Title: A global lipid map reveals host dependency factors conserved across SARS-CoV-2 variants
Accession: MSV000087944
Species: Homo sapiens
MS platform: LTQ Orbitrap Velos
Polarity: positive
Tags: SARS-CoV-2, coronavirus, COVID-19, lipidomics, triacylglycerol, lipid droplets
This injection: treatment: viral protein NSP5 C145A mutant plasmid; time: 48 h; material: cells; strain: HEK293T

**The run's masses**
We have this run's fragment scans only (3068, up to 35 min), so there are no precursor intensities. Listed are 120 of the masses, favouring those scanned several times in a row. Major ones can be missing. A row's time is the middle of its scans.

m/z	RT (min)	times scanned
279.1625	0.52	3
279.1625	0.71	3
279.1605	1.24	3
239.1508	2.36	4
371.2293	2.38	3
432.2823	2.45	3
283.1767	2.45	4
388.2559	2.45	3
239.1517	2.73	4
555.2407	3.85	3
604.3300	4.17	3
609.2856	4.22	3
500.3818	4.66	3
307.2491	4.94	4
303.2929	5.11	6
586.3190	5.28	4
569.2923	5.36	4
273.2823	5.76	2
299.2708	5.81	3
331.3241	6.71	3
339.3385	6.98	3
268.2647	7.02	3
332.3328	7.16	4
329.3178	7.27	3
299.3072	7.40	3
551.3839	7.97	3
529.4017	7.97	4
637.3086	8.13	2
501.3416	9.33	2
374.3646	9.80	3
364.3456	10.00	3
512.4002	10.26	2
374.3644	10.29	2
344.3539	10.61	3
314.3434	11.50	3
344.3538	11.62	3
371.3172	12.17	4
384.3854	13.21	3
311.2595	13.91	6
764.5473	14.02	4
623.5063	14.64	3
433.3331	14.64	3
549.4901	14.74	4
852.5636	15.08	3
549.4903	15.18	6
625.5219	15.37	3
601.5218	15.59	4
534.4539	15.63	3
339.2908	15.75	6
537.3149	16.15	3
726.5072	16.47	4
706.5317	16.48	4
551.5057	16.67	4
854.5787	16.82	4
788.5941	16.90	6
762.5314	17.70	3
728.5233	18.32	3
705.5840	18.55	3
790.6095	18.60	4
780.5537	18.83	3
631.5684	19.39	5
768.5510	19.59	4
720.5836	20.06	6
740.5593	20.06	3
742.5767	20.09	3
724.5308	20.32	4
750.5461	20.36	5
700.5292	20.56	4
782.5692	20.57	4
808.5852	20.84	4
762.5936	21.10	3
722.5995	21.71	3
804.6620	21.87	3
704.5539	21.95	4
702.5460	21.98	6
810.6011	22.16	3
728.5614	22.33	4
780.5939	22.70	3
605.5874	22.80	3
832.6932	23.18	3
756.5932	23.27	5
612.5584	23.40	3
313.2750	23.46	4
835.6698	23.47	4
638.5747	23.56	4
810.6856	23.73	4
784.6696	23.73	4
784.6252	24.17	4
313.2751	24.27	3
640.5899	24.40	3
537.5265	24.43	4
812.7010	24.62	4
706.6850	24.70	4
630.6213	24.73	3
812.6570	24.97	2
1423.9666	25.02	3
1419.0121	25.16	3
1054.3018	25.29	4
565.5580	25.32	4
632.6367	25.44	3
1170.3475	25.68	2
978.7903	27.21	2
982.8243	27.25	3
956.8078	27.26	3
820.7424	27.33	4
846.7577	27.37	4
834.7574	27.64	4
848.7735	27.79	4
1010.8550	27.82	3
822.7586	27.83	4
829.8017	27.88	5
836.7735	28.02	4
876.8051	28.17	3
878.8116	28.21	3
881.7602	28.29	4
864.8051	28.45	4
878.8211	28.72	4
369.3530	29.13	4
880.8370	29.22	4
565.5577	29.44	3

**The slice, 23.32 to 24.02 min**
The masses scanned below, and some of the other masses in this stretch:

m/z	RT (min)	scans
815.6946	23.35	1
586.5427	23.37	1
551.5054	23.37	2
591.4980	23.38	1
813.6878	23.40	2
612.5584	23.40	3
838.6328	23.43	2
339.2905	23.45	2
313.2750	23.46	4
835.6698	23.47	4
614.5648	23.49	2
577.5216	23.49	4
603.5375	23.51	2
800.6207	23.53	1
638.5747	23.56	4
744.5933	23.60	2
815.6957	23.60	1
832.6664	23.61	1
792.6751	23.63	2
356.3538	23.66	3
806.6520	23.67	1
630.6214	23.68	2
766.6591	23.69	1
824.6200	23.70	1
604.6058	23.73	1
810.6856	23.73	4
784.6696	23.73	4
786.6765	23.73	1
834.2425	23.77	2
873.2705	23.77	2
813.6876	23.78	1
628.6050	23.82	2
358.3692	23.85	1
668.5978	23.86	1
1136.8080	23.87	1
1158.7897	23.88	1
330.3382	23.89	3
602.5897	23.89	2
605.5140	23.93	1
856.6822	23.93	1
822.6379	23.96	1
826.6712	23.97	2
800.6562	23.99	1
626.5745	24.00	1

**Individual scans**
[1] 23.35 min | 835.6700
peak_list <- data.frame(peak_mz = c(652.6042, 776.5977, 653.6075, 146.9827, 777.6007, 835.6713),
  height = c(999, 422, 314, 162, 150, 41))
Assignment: Ion C47H93N2NaO6P+, likely [M+Na]+ of C47H93N2O6P; structure open. Confidence 0.95. Likely class: Sphingolipids.
Annotated peaks: 146.9827 C2H5NaO4P+ | 776.5977 C44H84NNaO6P+ loss of C3H9N | 835.6713 precursor

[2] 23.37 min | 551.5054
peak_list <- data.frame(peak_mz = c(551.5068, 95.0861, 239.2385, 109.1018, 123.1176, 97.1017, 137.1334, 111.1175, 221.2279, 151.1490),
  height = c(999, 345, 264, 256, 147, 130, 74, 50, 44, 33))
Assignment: Composition C35H67O4+; not identified further. Confidence 1.00. Likely class: Glycerolipids.
Annotated peaks: 95.0861 C7H11+ | 97.1017 C7H13+ | 109.1018 C8H13+ | 111.1175 C8H15+ | 123.1176 C9H15+ | 137.1334 C10H17+ | 151.1490 C11H19+ | 221.2279 C16H29+ | 239.2385 C16H31O+ | 551.5068 precursor

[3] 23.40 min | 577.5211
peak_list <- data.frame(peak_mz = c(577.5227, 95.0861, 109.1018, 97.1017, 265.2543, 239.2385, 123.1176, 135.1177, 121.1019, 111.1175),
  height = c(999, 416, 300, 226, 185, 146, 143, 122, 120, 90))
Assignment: Composition C37H69O4+; not identified further. Confidence 1.00. Likely class: Glycerolipids.
Annotated peaks: 95.0861 C7H11+ | 97.1017 C7H13+ | 109.1018 C8H13+ | 111.1175 C8H15+ | 121.1019 C9H13+ | 123.1176 C9H15+ | 135.1177 C10H15+ | 239.2385 C16H31O+ | 265.2543 C18H33O+ | 577.5227 precursor

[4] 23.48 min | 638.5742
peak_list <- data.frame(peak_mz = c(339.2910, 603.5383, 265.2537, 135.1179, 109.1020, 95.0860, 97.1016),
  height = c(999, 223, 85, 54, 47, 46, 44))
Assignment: Lipid: DG 18:1_18:1 (C39H72O5, [M+NH4]+).
Annotated peaks: 95.0860 C7H11+ | 97.1016 C7H13+ | 109.1020 C8H13+ | 135.1179 C10H15+ | 265.2537 C18H33O+ | 339.2910 C21H39O3+ | 603.5383 C39H71O4+ loss of H2O + NH3

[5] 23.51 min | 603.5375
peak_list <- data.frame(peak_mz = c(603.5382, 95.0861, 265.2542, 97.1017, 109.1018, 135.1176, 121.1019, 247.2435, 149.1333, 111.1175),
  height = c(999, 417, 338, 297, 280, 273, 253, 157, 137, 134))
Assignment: Composition C39H71O4+; not identified further. Confidence 1.00.
Annotated peaks: 95.0861 C7H11+ | 97.1017 C7H13+ | 109.1018 C8H13+ | 111.1175 C8H15+ | 121.1019 C9H13+ | 135.1176 C10H15+ | 149.1333 C11H17+ | 247.2435 C18H31+ | 265.2542 C18H33O+ | 603.5382 precursor

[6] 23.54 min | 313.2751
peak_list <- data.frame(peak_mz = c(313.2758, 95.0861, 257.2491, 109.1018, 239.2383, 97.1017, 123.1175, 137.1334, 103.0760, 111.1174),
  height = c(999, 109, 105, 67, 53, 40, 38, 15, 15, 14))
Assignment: Composition C19H37O3+; not identified further. Confidence 1.00. Likely class: Glycerolipids.
Annotated peaks: 95.0861 C7H11+ | 97.1017 C7H13+ | 103.0760 C5H11O2+ | 109.1018 C8H13+ | 111.1174 C8H15+ | 123.1175 C9H15+ | 137.1334 C10H17+ | 239.2383 C16H31O+ loss of C3H6O2 | 257.2491 C16H33O2+ loss of C3H4O | 313.2758 precursor

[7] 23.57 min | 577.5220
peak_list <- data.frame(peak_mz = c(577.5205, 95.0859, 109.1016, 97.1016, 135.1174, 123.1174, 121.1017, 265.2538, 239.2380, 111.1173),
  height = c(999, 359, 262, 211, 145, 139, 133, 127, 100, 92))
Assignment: Composition C37H69O4+; not identified further. Confidence 1.00. Likely class: Glycerolipids.
Annotated peaks: 95.0859 C7H11+ | 97.1016 C7H13+ | 109.1016 C8H13+ | 111.1173 C8H15+ | 121.1017 C9H13+ | 123.1174 C9H15+ | 135.1174 C10H15+ | 239.2380 C16H31O+ | 265.2538 C18H33O+ | 577.5205 precursor

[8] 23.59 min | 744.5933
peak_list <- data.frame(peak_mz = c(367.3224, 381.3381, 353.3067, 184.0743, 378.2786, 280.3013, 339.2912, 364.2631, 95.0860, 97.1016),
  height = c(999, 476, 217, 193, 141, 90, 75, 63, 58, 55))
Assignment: Ion C42H83NO7P+, likely [M+H]+ of C42H82NO7P; structure open. Confidence 1.00. Likely class: Glycerophospholipids.
Annotated peaks: 95.0860 C7H11+ | 97.1016 C7H13+ | 184.0743 C5H15NO4P+ | 280.3013 C19H38N+ | 339.2912 C21H39O3+ | 353.3067 C22H41O3+ | 364.2631 C18H39NO4P+ | 367.3224 C23H43O3+ | 378.2786 C19H41NO4P+ | 381.3381 C24H45O3+

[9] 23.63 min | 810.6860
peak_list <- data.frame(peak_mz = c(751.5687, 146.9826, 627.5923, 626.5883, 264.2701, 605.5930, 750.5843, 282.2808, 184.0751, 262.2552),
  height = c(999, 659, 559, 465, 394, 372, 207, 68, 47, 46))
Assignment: [M+H]+ of HexCer 18:1;O2/24:1, C48H91NO8 (rule-based lipid annotation).
Annotated peaks: 262.2552 C18H32N+ | 264.2701 C18H34N+ | 282.2808 C18H36NO+

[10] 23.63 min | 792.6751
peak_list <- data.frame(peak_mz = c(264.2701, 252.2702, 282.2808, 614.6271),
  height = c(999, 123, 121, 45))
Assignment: Probably HexCer 42:2;O2, C48H91NO8, as [M+H-H2O]+. Confidence 0.82.
Annotated peaks: 252.2702 C17H34N+ | 264.2701 C18H34N+ | 282.2808 C18H36NO+ | 614.6271 C42H80NO+

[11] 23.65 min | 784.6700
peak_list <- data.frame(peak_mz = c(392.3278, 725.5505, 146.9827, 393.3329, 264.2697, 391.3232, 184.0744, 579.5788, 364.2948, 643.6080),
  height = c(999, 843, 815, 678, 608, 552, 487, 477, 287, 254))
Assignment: hexosylceramide; HexCer 18:1;O2/22:0; C46H89NO8; [M+H]+. Double-bond positions are not determined.
Annotated peaks: 264.2697 C18H34N+ | 391.3232 C25H43O3+

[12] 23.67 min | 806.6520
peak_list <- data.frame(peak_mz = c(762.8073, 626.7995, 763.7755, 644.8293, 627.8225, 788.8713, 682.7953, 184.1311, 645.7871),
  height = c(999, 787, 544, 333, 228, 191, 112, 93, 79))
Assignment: Comes out with scan 11, and the two masses fit one molecule, C46H89NO8, as [M+H]+ there and [M+Na]+ here. That would make the ion C46H89NNaO8+.

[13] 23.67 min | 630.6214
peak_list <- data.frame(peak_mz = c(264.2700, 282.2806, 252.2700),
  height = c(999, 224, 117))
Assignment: Composition C42H80NO2+; not identified further. Confidence 1.00. Likely class: Sphingolipids.
Annotated peaks: 252.2700 C17H34N+ | 264.2700 C18H34N+ | 282.2806 C18H36NO+

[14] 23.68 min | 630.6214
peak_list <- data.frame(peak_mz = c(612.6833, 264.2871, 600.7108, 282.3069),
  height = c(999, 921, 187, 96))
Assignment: Composition C42H80NO2+; not identified further. A better scan would help confirm this. Much of the strong signal is not assigned to this ion.

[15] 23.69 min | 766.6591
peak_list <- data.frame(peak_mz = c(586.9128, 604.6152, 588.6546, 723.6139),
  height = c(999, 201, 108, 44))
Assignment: Composition C46H88NO7+; not identified further. A better scan would help confirm this. Much of the strong signal is not assigned to this ion.

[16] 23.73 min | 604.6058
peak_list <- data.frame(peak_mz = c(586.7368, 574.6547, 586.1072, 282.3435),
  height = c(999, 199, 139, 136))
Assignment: Best ion formula, uncertain: C40H78NO2+. A better scan would help confirm this. Much of the strong signal is not assigned to this ion.

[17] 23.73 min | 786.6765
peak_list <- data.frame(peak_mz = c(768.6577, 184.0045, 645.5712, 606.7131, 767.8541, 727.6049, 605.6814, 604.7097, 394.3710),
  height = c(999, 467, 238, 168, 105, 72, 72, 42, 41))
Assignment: Best ion formula, uncertain: C46H90NO8+. What was isolated is the M+2 isotope of that ion.

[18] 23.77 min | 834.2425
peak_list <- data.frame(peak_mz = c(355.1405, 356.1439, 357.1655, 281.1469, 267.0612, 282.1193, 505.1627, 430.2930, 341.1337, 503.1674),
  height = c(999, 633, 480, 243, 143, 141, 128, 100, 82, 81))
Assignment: Reads as siloxane background ion. A better scan would help confirm this. Confidence 0.93.

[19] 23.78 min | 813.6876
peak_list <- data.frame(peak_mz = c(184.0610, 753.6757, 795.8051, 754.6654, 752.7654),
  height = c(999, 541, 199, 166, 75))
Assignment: Best ion formula, uncertain: C47H94N2O6P+.

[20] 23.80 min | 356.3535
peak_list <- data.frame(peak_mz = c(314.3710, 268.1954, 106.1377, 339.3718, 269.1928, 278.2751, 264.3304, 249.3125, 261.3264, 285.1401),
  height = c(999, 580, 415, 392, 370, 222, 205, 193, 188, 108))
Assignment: Best ion formula, uncertain: C22H46NO2+. Much of the strong signal is not assigned to this ion.

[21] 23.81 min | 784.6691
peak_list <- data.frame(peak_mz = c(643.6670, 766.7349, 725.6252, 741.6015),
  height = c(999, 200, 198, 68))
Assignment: Probably HexCer 40:0;O3, C46H91NO9, as [M+H-H2O]+. A better scan would help confirm this. Confidence 0.71.

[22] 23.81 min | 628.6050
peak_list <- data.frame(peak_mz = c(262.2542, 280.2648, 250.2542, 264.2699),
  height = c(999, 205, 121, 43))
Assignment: Composition C42H78NO2+; not identified further. Confidence 1.00.
Annotated peaks: 250.2542 C17H32N+ | 262.2542 C18H32N+ | 264.2699 C18H34N+ | 280.2648 C18H34NO+

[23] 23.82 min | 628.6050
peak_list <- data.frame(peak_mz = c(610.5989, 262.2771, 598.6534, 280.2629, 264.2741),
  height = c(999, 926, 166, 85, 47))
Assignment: Composition C42H78NO2+; not identified further. A better scan would help confirm this. Much of the strong signal is not assigned to this ion.

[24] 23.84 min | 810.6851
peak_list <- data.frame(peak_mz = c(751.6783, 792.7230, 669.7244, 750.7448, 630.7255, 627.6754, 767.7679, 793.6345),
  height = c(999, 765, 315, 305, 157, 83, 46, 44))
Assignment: Best ion formula, uncertain: C48H92NO8+. Much of the strong signal is not assigned to this ion.

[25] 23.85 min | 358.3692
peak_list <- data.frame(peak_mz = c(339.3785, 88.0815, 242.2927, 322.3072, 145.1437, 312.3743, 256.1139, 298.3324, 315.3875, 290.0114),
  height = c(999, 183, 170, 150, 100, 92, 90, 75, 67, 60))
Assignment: Best ion formula, uncertain: C22H48NO2+. Much of the strong signal is not assigned to this ion.

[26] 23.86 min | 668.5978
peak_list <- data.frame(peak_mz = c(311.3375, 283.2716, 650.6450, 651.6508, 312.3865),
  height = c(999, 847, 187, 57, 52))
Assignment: Composition C42H79NNaO3+; not identified further. Another ion of the same compound would help confirm this.

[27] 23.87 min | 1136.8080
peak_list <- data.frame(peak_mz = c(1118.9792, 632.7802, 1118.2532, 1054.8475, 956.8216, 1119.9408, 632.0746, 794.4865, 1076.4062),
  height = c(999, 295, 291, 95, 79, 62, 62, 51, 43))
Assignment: Best ion formula, uncertain: C60H114NO18+. A better scan would help confirm this. Much of the strong signal is not assigned to this ion.

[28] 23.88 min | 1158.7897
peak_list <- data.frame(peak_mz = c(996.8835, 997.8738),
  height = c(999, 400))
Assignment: Best ion formula, uncertain: C60H113NNaO18+. Another ion of the same compound would help confirm this.

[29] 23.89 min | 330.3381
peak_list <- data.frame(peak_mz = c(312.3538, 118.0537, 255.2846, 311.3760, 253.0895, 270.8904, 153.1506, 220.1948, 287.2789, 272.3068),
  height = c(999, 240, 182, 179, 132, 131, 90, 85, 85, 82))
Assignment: Best ion formula, uncertain: C20H44NO2+. Much of the strong signal is not assigned to this ion.

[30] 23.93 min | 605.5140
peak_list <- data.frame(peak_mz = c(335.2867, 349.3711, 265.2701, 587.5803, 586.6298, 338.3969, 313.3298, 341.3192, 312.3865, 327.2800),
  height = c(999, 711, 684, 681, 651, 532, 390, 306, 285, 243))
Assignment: Best ion formula, uncertain: C36H70NaO5+. Another ion of the same compound would help confirm this.

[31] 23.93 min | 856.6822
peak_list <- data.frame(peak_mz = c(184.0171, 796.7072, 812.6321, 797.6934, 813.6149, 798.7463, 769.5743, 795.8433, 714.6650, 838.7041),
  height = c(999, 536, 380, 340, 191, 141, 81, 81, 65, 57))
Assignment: Best ion formula, uncertain: C49H95NO8P+. Confidence 0.58.
Annotated peaks: 184.0171 C7H7NO3P+ | 812.6321 C47H89O8P+•

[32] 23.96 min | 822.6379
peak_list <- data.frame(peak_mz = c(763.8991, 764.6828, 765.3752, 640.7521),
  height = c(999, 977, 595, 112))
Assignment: Best ion formula, uncertain: C46H90NNaO7P+. A better scan would help confirm this. Much of the strong signal is not assigned to this ion.

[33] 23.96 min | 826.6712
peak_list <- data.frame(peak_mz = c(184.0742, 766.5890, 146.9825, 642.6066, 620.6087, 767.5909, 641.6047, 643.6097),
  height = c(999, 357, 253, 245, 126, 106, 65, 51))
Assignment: Ion C48H93NO7P+, likely [M+H]+ of C48H92NO7P; structure open. Confidence 0.89. Likely class: Glycerophospholipids.
Annotated peaks: 184.0742 C5H15NO4P+ | 766.5890 C45H83O7P+•

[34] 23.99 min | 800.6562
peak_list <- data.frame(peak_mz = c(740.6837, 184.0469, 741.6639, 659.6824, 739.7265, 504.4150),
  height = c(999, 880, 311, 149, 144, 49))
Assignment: Best ion formula, uncertain: C46H91NO7P+. A better scan would help confirm this.

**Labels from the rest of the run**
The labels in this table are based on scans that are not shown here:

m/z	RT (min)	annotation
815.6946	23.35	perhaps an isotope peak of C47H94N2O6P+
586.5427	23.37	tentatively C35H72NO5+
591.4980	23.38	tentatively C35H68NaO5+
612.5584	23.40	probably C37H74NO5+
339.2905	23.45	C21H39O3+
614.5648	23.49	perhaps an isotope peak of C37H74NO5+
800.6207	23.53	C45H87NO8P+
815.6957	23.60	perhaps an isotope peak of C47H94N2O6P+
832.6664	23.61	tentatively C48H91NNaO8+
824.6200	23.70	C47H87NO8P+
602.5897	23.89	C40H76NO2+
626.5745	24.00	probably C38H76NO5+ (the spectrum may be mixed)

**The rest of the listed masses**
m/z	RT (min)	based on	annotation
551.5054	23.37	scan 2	C35H67O4+
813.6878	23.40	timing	probably [M+H]+ of the molecule that gives 835.6698 (C47H93N2O6P)
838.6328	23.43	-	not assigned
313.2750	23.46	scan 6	C19H37O3+
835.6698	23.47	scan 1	probably C47H93N2O6P [M+Na]+
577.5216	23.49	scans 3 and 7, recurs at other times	C37H69O4+ (perhaps background, or a peak's tail)
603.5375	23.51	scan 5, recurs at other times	C39H71O4+ (perhaps background, or a peak's tail)
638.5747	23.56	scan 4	DG 18:1_18:1, C39H72O5 [M+NH4]+
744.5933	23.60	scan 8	probably C42H82NO7P [M+H]+
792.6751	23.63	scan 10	likely HexCer 42:2;O2, C48H91NO8 [M+H-H2O]+
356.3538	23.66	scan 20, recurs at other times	tentatively C22H46NO2+ (the spectrum may be mixed) (perhaps background, or a peak's tail)
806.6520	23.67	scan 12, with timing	probably [M+Na]+ of the molecule that gives 784.6696 (HexCer 18:1;O2/22:0)
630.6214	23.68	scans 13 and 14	C42H80NO2+
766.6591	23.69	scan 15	probably C46H88NO7+ (the spectrum may be mixed)
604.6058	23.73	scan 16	tentatively C40H78NO2+ (the spectrum may be mixed)
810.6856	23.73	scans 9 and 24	HexCer 18:1;O2/24:1, C48H91NO8 [M+H]+
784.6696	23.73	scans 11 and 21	HexCer 18:1;O2/22:0, C46H89NO8 [M+H]+
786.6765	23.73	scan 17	perhaps an isotope peak of C46H90NO8+
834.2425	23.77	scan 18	probably a siloxane background ion
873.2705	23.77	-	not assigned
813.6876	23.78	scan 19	tentatively C47H94N2O6P+
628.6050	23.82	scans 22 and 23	C42H78NO2+
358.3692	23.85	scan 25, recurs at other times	tentatively C22H48NO2+ (the spectrum may be mixed) (perhaps background, or a peak's tail)
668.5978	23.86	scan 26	probably C42H79NNaO3+
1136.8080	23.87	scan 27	tentatively C60H114NO18+ (the spectrum may be mixed)
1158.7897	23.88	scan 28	tentatively C60H113NNaO18+
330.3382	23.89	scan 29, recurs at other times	tentatively C20H44NO2+ (the spectrum may be mixed) (perhaps background, or a peak's tail)
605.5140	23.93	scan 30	tentatively C36H70NaO5+
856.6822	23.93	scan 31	tentatively C49H95NO8P+
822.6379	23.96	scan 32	tentatively C46H90NNaO7P+ (the spectrum may be mixed)
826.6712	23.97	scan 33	probably C48H92NO7P [M+H]+
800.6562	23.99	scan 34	tentatively C46H91NO7P+

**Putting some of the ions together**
- At 23.47 min, 2 masses probably come from one molecule, C47H93N2O6P: 835.6698 [M+Na]+ and 813.6878 [M+H]+.
- At 23.73 min, 2 masses probably come from one molecule, HexCer 18:1;O2/22:0 (C46H89NO8): 784.6696 [M+H]+ and 806.6520 [M+Na]+.